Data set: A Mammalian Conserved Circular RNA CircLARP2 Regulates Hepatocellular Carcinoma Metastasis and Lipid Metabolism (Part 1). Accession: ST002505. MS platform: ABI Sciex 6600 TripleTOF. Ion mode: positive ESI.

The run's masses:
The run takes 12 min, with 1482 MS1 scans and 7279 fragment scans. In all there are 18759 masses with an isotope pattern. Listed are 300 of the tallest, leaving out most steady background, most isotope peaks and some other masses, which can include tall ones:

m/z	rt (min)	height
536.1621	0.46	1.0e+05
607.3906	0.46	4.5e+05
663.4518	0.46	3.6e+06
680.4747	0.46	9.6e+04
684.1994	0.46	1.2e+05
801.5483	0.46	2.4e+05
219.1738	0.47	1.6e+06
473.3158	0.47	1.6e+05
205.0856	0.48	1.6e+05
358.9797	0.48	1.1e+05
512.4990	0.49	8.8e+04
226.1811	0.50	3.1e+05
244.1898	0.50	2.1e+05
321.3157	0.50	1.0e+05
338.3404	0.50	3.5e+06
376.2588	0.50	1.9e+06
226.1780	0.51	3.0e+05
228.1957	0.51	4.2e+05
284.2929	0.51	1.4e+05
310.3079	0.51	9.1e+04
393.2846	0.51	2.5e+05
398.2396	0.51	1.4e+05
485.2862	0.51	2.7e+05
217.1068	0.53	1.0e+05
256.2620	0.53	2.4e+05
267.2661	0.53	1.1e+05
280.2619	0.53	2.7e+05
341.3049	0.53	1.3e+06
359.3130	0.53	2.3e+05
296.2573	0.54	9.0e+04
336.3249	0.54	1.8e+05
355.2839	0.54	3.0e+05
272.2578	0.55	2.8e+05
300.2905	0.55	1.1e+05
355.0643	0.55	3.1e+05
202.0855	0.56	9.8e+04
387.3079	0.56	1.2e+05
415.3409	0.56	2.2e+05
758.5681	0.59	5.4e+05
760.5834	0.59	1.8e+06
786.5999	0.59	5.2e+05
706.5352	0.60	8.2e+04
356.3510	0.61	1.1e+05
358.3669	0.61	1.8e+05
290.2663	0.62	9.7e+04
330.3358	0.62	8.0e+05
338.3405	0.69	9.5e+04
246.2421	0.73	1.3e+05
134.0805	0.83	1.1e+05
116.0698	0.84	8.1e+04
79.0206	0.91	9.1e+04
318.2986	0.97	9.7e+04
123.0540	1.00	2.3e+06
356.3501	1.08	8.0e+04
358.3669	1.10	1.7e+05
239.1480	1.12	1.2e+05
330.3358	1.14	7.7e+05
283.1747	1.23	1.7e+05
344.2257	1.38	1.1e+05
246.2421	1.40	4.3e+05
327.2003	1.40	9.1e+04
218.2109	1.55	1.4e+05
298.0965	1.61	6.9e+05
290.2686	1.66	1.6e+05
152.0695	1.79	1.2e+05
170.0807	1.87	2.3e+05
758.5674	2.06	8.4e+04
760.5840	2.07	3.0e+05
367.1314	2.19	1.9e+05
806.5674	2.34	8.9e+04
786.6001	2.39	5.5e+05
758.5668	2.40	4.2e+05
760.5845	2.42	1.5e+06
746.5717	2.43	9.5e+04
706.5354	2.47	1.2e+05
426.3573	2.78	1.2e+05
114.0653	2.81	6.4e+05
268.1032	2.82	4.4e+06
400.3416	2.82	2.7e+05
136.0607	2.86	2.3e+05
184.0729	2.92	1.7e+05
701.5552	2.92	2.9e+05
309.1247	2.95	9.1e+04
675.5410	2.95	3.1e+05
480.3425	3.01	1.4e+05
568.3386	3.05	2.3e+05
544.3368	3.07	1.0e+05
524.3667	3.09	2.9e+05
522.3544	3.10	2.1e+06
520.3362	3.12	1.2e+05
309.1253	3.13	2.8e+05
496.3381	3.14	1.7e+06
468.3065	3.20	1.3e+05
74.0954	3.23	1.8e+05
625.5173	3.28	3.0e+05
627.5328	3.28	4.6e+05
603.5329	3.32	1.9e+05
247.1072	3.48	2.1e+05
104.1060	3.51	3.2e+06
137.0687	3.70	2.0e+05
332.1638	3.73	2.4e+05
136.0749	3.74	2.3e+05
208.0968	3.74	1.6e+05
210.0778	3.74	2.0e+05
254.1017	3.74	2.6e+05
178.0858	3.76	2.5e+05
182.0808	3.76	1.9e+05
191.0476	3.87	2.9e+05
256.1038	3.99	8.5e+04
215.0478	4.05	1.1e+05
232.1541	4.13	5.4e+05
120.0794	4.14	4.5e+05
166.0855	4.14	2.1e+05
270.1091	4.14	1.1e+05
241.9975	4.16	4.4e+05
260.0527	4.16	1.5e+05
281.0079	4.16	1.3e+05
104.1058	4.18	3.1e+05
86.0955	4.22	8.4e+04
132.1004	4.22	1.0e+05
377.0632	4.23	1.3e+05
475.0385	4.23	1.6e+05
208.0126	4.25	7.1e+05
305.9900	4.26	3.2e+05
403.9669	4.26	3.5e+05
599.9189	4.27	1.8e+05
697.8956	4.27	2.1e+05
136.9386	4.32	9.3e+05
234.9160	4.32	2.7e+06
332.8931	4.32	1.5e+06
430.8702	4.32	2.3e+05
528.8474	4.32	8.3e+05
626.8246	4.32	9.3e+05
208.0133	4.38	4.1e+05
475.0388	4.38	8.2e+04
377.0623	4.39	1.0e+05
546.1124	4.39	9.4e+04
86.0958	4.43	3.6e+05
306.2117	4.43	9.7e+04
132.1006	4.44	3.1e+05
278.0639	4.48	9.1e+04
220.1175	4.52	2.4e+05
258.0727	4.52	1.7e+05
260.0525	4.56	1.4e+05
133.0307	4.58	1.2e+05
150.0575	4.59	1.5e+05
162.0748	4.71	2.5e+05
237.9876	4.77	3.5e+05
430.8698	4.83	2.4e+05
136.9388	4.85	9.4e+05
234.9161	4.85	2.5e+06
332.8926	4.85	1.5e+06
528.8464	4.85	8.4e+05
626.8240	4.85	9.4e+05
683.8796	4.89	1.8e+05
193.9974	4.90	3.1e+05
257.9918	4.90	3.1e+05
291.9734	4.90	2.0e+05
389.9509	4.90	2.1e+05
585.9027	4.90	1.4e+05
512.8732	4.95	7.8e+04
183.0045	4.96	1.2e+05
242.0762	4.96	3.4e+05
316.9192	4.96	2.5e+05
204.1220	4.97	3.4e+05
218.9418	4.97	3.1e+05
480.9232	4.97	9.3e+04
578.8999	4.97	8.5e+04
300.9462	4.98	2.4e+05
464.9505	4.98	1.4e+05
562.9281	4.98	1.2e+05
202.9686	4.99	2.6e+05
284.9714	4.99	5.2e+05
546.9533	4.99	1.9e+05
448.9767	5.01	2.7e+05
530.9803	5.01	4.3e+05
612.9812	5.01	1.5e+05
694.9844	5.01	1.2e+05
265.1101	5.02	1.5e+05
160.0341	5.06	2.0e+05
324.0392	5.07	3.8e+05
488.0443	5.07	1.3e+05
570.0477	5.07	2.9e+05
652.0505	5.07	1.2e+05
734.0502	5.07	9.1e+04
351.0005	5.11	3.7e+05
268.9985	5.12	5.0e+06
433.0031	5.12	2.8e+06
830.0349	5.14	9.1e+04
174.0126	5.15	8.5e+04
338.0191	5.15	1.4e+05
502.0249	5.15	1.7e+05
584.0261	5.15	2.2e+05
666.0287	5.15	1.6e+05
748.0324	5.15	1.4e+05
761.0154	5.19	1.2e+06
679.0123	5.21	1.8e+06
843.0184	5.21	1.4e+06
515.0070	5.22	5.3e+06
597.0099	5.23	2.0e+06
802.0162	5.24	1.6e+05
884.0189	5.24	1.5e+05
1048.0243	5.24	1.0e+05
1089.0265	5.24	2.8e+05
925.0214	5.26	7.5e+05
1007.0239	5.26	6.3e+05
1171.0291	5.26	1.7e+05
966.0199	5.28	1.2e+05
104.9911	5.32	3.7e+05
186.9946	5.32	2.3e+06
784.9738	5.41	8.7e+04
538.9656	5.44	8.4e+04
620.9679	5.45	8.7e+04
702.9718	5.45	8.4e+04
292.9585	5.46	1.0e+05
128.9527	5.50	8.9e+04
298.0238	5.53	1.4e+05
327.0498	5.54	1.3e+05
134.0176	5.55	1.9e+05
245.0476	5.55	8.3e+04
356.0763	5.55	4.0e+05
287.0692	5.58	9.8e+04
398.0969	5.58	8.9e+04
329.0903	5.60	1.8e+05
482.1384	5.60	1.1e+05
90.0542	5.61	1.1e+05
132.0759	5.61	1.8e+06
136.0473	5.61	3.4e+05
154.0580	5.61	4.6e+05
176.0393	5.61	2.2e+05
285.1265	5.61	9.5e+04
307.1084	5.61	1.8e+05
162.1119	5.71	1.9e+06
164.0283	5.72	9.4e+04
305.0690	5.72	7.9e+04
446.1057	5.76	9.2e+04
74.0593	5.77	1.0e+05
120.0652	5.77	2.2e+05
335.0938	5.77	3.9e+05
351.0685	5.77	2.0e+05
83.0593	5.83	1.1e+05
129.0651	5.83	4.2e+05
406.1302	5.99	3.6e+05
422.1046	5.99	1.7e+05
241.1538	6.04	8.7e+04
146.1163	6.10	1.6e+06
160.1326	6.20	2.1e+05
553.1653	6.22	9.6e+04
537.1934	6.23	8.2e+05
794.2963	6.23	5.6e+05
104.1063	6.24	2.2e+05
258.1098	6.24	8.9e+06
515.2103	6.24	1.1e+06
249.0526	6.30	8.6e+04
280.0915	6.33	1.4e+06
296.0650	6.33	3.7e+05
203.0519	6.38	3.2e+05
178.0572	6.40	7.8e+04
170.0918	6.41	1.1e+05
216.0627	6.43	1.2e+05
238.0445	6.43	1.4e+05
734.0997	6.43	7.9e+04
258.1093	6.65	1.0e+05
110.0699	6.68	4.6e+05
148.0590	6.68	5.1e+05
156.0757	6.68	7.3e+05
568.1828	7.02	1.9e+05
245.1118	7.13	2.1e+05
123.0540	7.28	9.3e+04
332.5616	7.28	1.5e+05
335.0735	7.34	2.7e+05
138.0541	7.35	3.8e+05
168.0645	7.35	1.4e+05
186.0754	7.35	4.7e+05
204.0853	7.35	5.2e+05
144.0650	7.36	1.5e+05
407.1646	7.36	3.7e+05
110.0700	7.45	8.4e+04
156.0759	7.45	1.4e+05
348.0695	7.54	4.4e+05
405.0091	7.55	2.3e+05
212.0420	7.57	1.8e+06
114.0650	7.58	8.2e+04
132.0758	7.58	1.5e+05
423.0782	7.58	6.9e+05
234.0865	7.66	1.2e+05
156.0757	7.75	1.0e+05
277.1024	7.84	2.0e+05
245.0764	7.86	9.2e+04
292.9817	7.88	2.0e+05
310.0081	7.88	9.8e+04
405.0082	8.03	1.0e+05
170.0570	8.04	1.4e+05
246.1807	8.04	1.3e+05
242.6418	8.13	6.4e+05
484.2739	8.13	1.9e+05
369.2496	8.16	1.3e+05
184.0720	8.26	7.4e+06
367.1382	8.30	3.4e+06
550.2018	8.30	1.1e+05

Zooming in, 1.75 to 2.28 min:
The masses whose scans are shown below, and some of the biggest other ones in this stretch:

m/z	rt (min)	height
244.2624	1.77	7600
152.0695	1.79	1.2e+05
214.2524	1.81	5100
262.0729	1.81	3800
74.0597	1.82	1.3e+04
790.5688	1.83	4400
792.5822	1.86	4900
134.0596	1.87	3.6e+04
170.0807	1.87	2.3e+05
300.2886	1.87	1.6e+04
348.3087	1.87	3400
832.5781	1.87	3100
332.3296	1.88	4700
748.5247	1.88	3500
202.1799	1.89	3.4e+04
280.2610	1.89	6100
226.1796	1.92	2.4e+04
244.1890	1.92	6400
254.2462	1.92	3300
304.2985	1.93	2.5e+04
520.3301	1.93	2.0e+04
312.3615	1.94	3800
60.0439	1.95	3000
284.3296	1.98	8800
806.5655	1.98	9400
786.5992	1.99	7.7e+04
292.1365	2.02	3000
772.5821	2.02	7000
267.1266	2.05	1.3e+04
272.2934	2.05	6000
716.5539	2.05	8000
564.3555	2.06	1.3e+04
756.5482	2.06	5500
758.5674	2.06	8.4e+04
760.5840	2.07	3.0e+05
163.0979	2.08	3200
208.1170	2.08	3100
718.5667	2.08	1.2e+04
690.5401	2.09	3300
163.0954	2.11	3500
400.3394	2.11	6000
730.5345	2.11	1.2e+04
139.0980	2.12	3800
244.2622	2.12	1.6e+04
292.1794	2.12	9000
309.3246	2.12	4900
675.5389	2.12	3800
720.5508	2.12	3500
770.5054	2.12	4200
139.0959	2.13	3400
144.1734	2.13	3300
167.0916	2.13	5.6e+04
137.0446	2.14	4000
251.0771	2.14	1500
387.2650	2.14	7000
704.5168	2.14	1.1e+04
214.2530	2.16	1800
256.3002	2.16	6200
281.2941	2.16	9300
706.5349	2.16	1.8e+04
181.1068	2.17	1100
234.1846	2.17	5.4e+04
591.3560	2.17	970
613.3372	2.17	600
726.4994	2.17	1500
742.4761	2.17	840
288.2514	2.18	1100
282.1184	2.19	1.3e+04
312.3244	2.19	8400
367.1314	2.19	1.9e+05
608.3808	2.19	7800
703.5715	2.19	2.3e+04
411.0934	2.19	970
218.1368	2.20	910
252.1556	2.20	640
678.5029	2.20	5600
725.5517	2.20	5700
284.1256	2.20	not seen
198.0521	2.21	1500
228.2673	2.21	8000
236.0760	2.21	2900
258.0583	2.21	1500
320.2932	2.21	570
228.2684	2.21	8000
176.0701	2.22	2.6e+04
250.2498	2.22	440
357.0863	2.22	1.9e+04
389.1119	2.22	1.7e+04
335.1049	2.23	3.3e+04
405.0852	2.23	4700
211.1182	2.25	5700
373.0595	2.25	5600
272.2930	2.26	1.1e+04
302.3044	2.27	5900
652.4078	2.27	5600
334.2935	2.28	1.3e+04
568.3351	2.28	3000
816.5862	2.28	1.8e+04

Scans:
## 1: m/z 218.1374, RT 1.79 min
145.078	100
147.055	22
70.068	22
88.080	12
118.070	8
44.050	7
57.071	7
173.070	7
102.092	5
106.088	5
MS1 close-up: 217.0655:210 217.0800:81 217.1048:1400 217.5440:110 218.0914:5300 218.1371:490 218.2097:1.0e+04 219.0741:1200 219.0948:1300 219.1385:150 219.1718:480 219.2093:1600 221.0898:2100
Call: No formula scored well. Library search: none. The spectrum may be mixed.

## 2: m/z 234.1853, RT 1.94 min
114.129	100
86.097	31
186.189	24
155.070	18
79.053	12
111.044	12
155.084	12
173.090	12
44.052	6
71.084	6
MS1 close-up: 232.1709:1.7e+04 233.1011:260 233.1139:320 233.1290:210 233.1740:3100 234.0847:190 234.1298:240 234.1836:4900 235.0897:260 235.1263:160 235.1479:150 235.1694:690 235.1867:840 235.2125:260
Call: Ranked ion formulas (unconfirmed): C15H24NO+, score 0.54. If right, neutral C15H23NO, [M+H]+. Assuming C15H24NO+: assigned ions: 114.129 C7H16N+, 86.097 C5H12N+, 79.053 C6H7+, 71.084 C5H11+. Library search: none.

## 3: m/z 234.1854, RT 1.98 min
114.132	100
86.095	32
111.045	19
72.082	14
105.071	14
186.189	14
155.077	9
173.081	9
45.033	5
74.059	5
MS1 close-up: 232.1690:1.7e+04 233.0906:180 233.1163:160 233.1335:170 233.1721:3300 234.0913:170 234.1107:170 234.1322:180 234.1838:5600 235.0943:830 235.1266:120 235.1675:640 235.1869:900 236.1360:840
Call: Small ions: 72.082 C4H10N+. No formula scored well. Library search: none.

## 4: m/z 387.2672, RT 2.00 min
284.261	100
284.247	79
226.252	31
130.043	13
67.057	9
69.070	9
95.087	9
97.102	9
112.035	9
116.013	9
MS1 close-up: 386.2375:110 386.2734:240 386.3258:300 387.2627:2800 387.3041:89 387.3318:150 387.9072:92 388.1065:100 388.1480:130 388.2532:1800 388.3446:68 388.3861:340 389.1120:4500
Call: Small ions: 97.102 C7H13+, 95.087 C7H11+, 69.070 C5H9+. No formula scored well. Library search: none.

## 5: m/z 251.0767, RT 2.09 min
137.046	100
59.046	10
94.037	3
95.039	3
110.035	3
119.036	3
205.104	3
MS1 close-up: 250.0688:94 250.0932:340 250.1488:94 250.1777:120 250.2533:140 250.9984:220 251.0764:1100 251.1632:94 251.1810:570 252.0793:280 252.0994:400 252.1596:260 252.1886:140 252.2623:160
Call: Likely formula C10H10N4O4 ([M+H]+, ion C10H11N4O4+).
Candidates for C10H10N4O4 [M+H]+, with the chance of each:
  O=c1[nH]cnc2c1ncn2C1OC(CO)=CC1O: 0.07
  O=c1[nH]cnc2c1ncn2C1C=C(O)C(CO)O1 (in silico): 0.04
  none of these: 0.89
Assigned peaks:
  137.046 C5H5N4O+

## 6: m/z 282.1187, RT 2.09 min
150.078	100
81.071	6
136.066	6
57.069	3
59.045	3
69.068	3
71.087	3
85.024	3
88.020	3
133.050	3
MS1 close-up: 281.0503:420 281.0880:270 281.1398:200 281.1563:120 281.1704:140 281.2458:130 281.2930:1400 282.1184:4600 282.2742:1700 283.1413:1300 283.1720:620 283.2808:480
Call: Composition C11H16N5O4+; not identified further.
Assigned peaks:
  150.078 C6H8N5+
  81.071 C6H9+

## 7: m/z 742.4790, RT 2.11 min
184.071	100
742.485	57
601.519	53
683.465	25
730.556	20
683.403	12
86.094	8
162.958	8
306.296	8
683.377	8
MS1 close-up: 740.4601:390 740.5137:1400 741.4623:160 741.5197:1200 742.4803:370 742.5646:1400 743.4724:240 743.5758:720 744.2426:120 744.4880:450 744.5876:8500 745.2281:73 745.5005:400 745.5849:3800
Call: Ion formula probably C38H74KNO8P+. This ion alone may not settle the call. The spectrum may be mixed.

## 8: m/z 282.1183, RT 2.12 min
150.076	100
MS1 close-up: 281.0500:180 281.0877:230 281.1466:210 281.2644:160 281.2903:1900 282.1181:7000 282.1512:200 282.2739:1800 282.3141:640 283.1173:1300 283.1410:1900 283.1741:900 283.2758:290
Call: Composition C11H16N5O4+; not identified further.

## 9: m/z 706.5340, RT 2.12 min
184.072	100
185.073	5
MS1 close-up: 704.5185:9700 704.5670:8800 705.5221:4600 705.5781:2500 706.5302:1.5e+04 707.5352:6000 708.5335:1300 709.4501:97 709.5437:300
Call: PC 30:0, C38H76NO8P, [M+H]+; phosphatidylcholine by its class-specific fragments.
Assigned peaks:
  184.072 C5H15NO4P+

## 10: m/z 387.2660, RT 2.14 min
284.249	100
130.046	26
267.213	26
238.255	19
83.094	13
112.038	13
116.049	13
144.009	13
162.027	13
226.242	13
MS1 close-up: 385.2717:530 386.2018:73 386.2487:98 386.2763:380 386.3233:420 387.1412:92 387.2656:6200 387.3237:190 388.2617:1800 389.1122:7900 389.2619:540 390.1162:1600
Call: Small ions: 116.049 C8H6N+. No formula scored well. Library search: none.

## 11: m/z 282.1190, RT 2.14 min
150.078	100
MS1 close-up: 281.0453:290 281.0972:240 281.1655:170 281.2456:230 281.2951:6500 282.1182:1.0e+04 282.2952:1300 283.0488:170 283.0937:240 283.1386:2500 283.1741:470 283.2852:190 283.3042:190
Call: Composition C11H16N5O4+; not identified further.
Assigned peaks:
  150.078 C6H8N5+

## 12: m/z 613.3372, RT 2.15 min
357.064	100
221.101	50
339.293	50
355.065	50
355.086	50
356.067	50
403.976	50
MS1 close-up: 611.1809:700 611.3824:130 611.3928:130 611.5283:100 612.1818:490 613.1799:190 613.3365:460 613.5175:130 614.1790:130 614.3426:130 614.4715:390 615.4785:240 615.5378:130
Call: Tentatively HO-PEG13-OH, OCCOCCOCCOCCOCCOCCOCCOCCOCCOCCOCCOCCOCCO or a related isomer (C26H54O14, [M+Na]+). Likely class: Organooxygen compounds. This ion alone may not settle the call.
Assigned peaks:
  357.064 C9H18NaO13+
  355.086 C10H20NaO12+
  221.101 C9H17O6+

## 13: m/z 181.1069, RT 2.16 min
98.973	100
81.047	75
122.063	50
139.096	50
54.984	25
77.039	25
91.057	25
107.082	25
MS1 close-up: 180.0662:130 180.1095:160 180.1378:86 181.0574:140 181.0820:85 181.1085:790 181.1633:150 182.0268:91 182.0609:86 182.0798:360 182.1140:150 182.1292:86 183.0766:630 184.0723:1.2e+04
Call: Ion formula probably C8H13N4O+. This ion alone may not settle the call. Some main peaks are unassigned, so the spectrum may be mixed.

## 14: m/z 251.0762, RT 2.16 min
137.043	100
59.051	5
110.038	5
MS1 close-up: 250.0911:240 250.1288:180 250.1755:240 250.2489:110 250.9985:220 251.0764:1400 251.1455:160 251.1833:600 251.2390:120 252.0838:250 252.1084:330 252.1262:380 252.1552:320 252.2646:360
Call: Likely formula C10H10N4O4 ([M+H]+, ion C10H11N4O4+).
Candidates for C10H10N4O4 [M+H]+, with the chance of each:
  O=c1[nH]cnc2c1ncn2C1OC(CO)=CC1O: 0.07
  O=c1[nH]cnc2c1ncn2C1C=C(O)C(CO)O1 (in silico): 0.04
  none of these: 0.89

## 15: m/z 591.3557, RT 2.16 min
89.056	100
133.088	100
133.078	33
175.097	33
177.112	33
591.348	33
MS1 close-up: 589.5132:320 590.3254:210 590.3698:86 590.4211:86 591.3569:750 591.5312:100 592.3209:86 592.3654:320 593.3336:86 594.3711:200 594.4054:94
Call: Comes out with scan 12, and together they fit one molecule, C26H54O14, as [M+Na]+ there and [M+H]+ here. That would make the ion C26H55O14+.

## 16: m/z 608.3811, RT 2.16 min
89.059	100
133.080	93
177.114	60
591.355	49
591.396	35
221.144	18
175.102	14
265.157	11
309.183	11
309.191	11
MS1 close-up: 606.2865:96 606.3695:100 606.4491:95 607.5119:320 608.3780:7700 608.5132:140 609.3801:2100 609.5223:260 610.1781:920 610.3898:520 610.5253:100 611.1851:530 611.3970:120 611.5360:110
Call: Elutes with scan 12, and the two masses fit one molecule, C26H54O14, as [M+Na]+ there and [M+NH4]+ here. So this ion is probably C26H58NO14+.
Assigned peaks:
  591.355 C26H55O14+ (NH3 lost)
  309.191 C14H29O7+
  309.183 C21H25O2+
  265.157 C19H21O+
  89.059 C4H9O2+

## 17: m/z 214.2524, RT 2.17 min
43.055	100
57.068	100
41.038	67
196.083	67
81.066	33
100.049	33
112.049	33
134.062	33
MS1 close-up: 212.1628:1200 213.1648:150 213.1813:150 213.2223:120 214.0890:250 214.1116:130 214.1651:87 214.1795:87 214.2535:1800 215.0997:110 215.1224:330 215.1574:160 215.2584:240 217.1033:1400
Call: Composition C14H32N+; not identified further. Some main peaks are unassigned, so the spectrum may be mixed.

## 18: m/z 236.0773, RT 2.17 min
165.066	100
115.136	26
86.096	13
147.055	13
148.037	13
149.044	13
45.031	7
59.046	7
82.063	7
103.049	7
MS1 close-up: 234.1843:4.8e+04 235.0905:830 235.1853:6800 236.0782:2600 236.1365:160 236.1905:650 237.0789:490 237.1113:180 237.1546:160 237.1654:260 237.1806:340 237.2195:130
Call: Small ions: 103.049 C3H7N2O2+, 86.096 C5H12N+. Ranked ion formulas (unconfirmed): C9H10N5O3+, score 0.22. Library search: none.

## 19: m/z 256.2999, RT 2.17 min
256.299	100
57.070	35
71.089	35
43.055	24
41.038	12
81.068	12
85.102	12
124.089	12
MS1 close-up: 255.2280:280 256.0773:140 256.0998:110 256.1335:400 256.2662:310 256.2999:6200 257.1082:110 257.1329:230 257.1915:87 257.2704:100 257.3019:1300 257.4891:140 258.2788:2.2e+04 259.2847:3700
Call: Composition C17H38N+; not identified further. Likely class: Organonitrogen compounds.
Assigned peaks:
  256.299 C17H38N+ (precursor)
  85.102 C6H13+
  57.070 C4H9+
  43.055 C3H7+
  41.038 C3H5+

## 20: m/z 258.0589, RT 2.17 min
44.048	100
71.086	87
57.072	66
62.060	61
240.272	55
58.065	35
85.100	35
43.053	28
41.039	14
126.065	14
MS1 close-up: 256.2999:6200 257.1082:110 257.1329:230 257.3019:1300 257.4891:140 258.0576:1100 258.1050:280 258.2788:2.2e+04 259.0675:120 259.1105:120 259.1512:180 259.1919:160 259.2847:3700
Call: Small ions: 62.060 C2H8NO+, 58.065 C3H8N+, 41.039 C3H5+. No formula scored well. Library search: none. The spectrum may be mixed.

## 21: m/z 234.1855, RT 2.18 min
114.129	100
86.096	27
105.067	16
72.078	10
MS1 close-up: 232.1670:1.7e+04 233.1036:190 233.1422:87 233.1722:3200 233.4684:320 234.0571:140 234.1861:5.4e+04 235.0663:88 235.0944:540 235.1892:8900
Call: Ranked ion formulas (unconfirmed): C15H24NO+, score 0.83. If right, neutral C15H23NO, [M+H]+. Assuming C15H24NO+: assigned product ions: 114.129 C7H16N+, 86.096 C5H12N+. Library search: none.

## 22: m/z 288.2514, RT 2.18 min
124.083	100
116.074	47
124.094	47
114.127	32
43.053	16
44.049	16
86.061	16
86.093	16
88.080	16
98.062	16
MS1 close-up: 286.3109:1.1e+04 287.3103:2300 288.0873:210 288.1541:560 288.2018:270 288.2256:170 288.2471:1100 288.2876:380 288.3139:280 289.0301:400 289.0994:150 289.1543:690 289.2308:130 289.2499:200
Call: Small ions: 114.127 C7H16N+, 86.061 C4H8NO+, 44.049 C2H6N+. No formula scored well. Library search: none.

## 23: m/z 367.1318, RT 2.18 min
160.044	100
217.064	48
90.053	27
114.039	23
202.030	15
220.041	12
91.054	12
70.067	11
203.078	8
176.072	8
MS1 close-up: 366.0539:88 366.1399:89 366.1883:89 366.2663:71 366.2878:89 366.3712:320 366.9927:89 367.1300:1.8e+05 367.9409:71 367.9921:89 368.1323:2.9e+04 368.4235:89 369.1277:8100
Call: Tentatively COC(=O)C(NC(=O)Cc1ccccc1)C1NC(C(=O)O)C(C)(C)S1 or a related isomer (C17H22N2O5S, [M+H]+).
Candidates for C17H22N2O5S [M+H]+, with the chance of each:
  COC(=O)C(NC(=O)Cc1ccccc1)C1NC(C(=O)O)C(C)(C)S1: 0.29
  none of these: 0.71
Assigned peaks:
  220.041 C11H10NO2S+
  176.072 C10H10NO2+
  160.044 C6H10NO2S+
  91.054 C7H7+
  90.053 C3H8NO2+

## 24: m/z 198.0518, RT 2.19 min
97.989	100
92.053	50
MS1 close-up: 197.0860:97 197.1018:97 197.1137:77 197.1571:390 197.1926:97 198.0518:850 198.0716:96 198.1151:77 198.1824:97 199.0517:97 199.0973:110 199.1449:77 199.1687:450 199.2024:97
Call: Composition C10H9NNaO2+; not identified further. This ion alone may not settle the call. Some main peaks are unassigned, so the spectrum may be mixed.

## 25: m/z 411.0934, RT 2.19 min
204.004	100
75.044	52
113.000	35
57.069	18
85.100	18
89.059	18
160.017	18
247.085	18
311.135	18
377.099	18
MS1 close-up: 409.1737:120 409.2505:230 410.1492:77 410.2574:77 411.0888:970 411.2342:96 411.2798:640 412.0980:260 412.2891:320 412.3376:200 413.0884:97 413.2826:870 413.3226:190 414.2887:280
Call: Small ions: 89.059 C4H9O2+, 85.100 C6H13+, 75.044 C3H7O2+, 57.069 C4H9+. Ranked ion formulas (unconfirmed): C17H20N2O8P+, score 0.18. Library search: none.

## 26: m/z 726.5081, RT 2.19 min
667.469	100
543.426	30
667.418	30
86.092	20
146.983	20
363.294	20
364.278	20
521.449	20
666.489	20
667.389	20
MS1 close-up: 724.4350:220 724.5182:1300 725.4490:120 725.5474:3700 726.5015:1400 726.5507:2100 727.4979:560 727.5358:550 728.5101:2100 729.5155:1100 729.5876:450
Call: Comes out with scan 7, and together they fit one molecule, C38H74NO8P, as [M+K]+ there and [M+Na]+ here. A weak lead: PC 30:1, C38H74NO8P, [M+Na]+. This ion alone may not settle the call. The spectrum may be mixed.
Assigned peaks:
  146.983 C4H4O4P+

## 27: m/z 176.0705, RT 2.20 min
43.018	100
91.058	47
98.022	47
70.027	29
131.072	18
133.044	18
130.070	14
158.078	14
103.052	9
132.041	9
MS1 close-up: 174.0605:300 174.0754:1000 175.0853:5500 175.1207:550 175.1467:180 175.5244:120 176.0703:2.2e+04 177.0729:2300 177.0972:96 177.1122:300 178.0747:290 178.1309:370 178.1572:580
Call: Composition C10H10NO2+; not identified further. May be an in-source fragment.
Assigned peaks:
  98.022 C4H4NO2+ (C6H6 lost)
  43.018 C2H3O+

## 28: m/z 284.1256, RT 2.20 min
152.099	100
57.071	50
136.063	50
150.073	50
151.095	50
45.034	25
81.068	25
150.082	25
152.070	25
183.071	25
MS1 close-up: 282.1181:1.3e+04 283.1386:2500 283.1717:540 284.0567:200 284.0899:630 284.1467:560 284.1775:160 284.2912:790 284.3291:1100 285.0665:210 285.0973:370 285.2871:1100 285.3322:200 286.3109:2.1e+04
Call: Small ions: 57.071 C4H9+, 45.034 C2H5O+. No formula scored well. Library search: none.

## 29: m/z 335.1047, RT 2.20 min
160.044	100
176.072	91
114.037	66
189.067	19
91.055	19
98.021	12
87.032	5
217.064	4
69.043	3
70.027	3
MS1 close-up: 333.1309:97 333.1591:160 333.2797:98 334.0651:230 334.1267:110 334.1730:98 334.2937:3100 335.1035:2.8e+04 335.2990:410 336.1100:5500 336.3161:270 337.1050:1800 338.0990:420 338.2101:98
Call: C16H18N2O4S, seen as [M+H]+. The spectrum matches Penicillin G, CC1(C)SC2C(N=C(O)Cc3ccccc3)C(=O)N2C1C(=O)O (MSI level 2). Compound class: Organic acids and derivatives > Carboxylic acids and derivatives.
Assigned peaks:
  189.067 C10H9N2O2+
  176.072 C10H10NO2+
  160.044 C6H10NO2S+
  114.037 C5H8NS+
  91.055 C7H7+ benzyl/tropylium

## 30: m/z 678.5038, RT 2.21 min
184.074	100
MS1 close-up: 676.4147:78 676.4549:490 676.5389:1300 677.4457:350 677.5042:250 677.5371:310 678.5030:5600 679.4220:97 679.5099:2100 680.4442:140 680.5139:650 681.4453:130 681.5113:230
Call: Fragments are those of a phosphatidylcholine. Mass fits PC 28:0, C36H72NO8P, as [M+H]+.

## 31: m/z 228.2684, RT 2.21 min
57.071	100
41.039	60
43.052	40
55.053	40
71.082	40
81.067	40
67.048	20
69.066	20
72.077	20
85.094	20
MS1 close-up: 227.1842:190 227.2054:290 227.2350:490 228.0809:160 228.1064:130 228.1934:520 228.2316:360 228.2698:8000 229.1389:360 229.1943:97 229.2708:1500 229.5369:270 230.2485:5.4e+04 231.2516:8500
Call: Small ions: 57.071 C4H9+. No formula scored well. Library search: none.

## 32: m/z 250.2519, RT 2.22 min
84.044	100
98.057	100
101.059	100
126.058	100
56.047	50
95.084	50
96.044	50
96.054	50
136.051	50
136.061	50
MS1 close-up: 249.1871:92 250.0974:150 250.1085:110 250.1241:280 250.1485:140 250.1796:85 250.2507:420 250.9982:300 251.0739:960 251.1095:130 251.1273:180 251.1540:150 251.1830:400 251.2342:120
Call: Ion formula probably C15H33NNa+. This ion alone may not settle the call. Some main peaks are unassigned, so the spectrum may be mixed. The spectrum may be mixed.

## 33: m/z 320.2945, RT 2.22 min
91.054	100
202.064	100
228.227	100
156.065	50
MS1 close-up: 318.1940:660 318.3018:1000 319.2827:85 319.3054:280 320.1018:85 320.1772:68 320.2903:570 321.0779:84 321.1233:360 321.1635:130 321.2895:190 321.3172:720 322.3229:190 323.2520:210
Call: Ion formula probably C21H38NO+. A better scan would help confirm this. Some main peaks are unassigned, so the spectrum may be mixed.

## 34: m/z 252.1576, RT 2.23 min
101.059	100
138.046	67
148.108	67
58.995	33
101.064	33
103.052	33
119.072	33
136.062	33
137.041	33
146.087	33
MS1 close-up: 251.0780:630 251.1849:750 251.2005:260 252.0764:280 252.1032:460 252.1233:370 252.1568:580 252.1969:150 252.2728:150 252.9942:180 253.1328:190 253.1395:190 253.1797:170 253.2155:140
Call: Ion formula probably C12H23NNaO3+. This ion alone may not settle the call. The spectrum may be mixed.

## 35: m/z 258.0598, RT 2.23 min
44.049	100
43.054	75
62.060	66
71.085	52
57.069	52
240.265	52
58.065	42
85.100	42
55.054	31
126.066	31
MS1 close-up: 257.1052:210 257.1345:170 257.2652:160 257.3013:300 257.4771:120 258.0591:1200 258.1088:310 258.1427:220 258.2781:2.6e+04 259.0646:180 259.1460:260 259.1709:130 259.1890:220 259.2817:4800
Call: Small ions: 62.060 C2H8NO+, 58.065 C3H8N+, 57.069 C4H9+, 55.054 C4H7+, 44.049 C2H6N+, 43.054 C3H7+. Ranked ion formulas (unconfirmed): C8H13NNaO7+, score 0.10. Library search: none. The spectrum may be mixed.

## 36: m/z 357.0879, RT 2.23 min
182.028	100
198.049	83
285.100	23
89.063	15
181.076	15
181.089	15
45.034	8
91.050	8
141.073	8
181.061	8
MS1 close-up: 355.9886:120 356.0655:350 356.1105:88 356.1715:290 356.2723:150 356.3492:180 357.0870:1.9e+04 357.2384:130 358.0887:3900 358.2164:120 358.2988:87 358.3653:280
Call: Elutes with scan 29, and the two masses fit one molecule, C16H18N2O4S, as [M+H]+ there and [M+Na]+ here. Tentatively Penicillin G, CC1(C)SC2C(NC(=O)Cc3ccccc3)C(=O)N2C1C(=O)O or a related isomer (C16H18N2O4S, [M+Na]+).
Assigned peaks:
  182.028 C8H8NO2S+
  141.073 C8H13S+
  91.050 C2H7N2O2+
  45.034 C2H5O+

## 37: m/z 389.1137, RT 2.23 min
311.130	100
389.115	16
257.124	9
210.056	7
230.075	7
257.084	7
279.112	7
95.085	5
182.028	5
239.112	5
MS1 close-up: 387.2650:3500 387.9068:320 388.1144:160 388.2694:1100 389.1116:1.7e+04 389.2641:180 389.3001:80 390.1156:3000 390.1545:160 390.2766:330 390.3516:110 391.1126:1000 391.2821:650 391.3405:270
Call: Elutes with scan 23, and together they fit one molecule, C17H22N2O5S, as [M+H]+ there and [M+Na]+ here. So this ion is probably C17H22N2NaO5S+.

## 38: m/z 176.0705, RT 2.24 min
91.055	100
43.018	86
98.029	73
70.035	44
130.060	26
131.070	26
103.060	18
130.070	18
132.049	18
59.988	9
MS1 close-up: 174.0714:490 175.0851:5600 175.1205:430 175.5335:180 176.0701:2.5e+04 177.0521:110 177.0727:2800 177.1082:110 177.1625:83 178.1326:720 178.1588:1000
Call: Ion formula probably C10H10NO2+. May be an in-source fragment. Some main peaks are unassigned, so the spectrum may be mixed.

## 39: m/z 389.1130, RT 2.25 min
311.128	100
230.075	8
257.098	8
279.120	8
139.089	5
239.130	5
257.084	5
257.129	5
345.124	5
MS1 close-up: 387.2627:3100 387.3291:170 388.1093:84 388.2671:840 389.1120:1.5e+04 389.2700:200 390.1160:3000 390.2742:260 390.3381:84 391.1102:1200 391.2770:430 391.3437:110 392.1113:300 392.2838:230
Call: Appears at about the same time as scan 23, and together they fit one molecule, C17H22N2O5S, as [M+H]+ there and [M+Na]+ here. That would make the ion C17H22N2NaO5S+.

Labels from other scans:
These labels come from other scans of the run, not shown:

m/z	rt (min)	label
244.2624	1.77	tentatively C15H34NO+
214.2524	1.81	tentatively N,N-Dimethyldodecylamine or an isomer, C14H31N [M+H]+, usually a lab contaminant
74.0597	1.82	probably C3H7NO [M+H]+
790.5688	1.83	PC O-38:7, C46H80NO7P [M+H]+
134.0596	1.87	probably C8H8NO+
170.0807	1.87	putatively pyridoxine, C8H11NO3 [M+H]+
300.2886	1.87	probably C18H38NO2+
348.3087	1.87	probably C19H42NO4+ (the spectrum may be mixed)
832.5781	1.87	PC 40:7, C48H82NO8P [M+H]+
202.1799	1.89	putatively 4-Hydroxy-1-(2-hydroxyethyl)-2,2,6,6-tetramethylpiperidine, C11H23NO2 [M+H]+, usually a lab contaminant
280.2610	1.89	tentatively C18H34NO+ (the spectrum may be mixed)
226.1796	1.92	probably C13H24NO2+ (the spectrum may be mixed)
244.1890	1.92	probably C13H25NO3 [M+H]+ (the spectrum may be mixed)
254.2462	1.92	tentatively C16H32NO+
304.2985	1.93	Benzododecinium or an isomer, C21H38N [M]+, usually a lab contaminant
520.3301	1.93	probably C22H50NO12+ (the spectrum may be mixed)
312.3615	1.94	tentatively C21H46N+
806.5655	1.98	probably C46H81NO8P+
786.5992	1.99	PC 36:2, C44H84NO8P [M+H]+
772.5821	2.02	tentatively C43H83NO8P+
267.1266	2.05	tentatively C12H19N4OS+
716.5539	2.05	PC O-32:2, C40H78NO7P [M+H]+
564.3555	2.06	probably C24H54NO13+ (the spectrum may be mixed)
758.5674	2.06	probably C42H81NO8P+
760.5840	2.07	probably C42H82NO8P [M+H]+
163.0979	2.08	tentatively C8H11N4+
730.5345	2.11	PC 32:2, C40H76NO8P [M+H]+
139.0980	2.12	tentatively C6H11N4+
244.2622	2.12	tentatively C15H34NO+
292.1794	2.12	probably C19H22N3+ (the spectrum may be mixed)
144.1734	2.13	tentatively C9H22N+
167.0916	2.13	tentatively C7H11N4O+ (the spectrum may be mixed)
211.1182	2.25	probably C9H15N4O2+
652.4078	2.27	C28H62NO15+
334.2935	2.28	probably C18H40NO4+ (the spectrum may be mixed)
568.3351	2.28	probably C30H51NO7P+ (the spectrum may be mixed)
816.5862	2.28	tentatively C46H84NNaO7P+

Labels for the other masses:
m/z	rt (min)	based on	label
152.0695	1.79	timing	probably [M+H-H2O]+ of the molecule that gives 170.0807 (putatively pyridoxine)
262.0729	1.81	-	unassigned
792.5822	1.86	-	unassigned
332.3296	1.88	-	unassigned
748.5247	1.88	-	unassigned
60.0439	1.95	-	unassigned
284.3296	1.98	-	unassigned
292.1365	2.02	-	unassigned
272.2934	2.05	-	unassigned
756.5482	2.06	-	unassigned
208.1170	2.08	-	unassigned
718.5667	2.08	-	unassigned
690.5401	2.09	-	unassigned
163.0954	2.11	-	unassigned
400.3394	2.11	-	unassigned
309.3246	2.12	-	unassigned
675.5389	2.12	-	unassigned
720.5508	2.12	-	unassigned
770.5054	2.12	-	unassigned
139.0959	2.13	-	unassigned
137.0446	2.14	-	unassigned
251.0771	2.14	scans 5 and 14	probably C10H10N4O4 [M+H]+
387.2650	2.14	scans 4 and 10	unassigned
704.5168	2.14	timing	probably [M+H]+ of the molecule that gives 726.4994 (tentatively PC 30:1)
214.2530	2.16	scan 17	probably C14H32N+ (the spectrum may be mixed)
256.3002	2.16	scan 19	C17H38N+
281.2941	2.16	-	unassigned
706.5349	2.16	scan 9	PC 30:0, C38H76NO8P [M+H]+
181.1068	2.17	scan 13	tentatively C8H13N4O+ (the spectrum may be mixed)
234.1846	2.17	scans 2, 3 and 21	unassigned
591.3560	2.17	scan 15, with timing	probably [M+H]+ of the molecule that gives 613.3372 (tentatively HO-PEG13-OH or an isomer), usually a lab contaminant
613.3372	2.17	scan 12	tentatively HO-PEG13-OH or an isomer, C26H54O14 [M+Na]+, usually a lab contaminant
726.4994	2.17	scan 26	tentatively PC 30:1, C38H74NO8P [M+Na]+ (the spectrum may be mixed)
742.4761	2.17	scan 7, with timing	probably [M+K]+ of the molecule that gives 726.4994 (tentatively PC 30:1)
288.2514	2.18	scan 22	unassigned
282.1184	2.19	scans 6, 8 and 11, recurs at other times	C11H16N5O4+ (perhaps background, or a peak's tail)
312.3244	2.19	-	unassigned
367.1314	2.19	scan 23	tentatively COC(=O)C(NC(=O)Cc1ccccc1)C1NC(C(=O)O)C(C)(C)S1 or an isomer, C17H22N2O5S [M+H]+
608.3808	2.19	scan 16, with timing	probably [M+NH4]+ of the molecule that gives 613.3372 (tentatively HO-PEG13-OH or an isomer), usually a lab contaminant
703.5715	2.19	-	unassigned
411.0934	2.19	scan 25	unassigned
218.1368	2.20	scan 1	unassigned
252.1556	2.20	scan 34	tentatively C12H23NNaO3+ (the spectrum may be mixed)
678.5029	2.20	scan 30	PC 28:0, C36H72NO8P [M+H]+
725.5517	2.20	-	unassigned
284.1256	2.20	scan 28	unassigned
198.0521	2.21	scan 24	probably C10H9NNaO2+ (the spectrum may be mixed)
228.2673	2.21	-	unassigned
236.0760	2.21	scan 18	unassigned
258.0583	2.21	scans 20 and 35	unassigned
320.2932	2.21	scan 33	tentatively C21H38NO+ (the spectrum may be mixed)
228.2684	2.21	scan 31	unassigned
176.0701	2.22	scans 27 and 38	C10H10NO2+
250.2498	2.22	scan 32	tentatively C15H33NNa+ (the spectrum may be mixed)
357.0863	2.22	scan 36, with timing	probably [M+Na]+ of the molecule that gives 335.1049 (putatively Penicillin G)
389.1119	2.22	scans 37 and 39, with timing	probably [M+Na]+ of the molecule that gives 367.1314 (C17H22N2O5S)
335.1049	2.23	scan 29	putatively Penicillin G, C16H18N2O4S [M+H]+
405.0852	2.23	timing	probably [M+K]+ of the molecule that gives 367.1314 (C17H22N2O5S)
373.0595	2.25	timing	probably [M+K]+ of the molecule that gives 335.1049 (putatively Penicillin G)
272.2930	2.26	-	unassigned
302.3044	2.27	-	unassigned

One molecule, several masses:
- At 1.87 min, 2 masses probably come from one molecule, putatively pyridoxine (C8H11NO3): 170.0807 [M+H]+ and 152.0695 [M+H-H2O]+.
- At 2.17 min, 3 masses probably come from one molecule, tentatively PC 30:1 (C38H74NO8P): 726.4994 [M+Na]+, 704.5168 [M+H]+ and 742.4761 [M+K]+.
- At 2.17 min, 3 masses probably come from one molecule, tentatively HO-PEG13-OH or an isomer (C26H54O14), usually a lab contaminant: 613.3372 [M+Na]+, 591.3560 [M+H]+ and 608.3808 [M+NH4]+.
- At 2.19 min, 3 masses probably come from one molecule, tentatively COC(=O)C(NC(=O)Cc1ccccc1)C1NC(C(=O)O)C(C)(C)S1 or an isomer (C17H22N2O5S): 367.1314 [M+H]+, 389.1119 [M+Na]+ and 405.0852 [M+K]+.
- At 2.23 min, 3 masses probably come from one molecule, putatively Penicillin G (C16H18N2O4S): 335.1049 [M+H]+, 357.0863 [M+Na]+ and 373.0595 [M+K]+.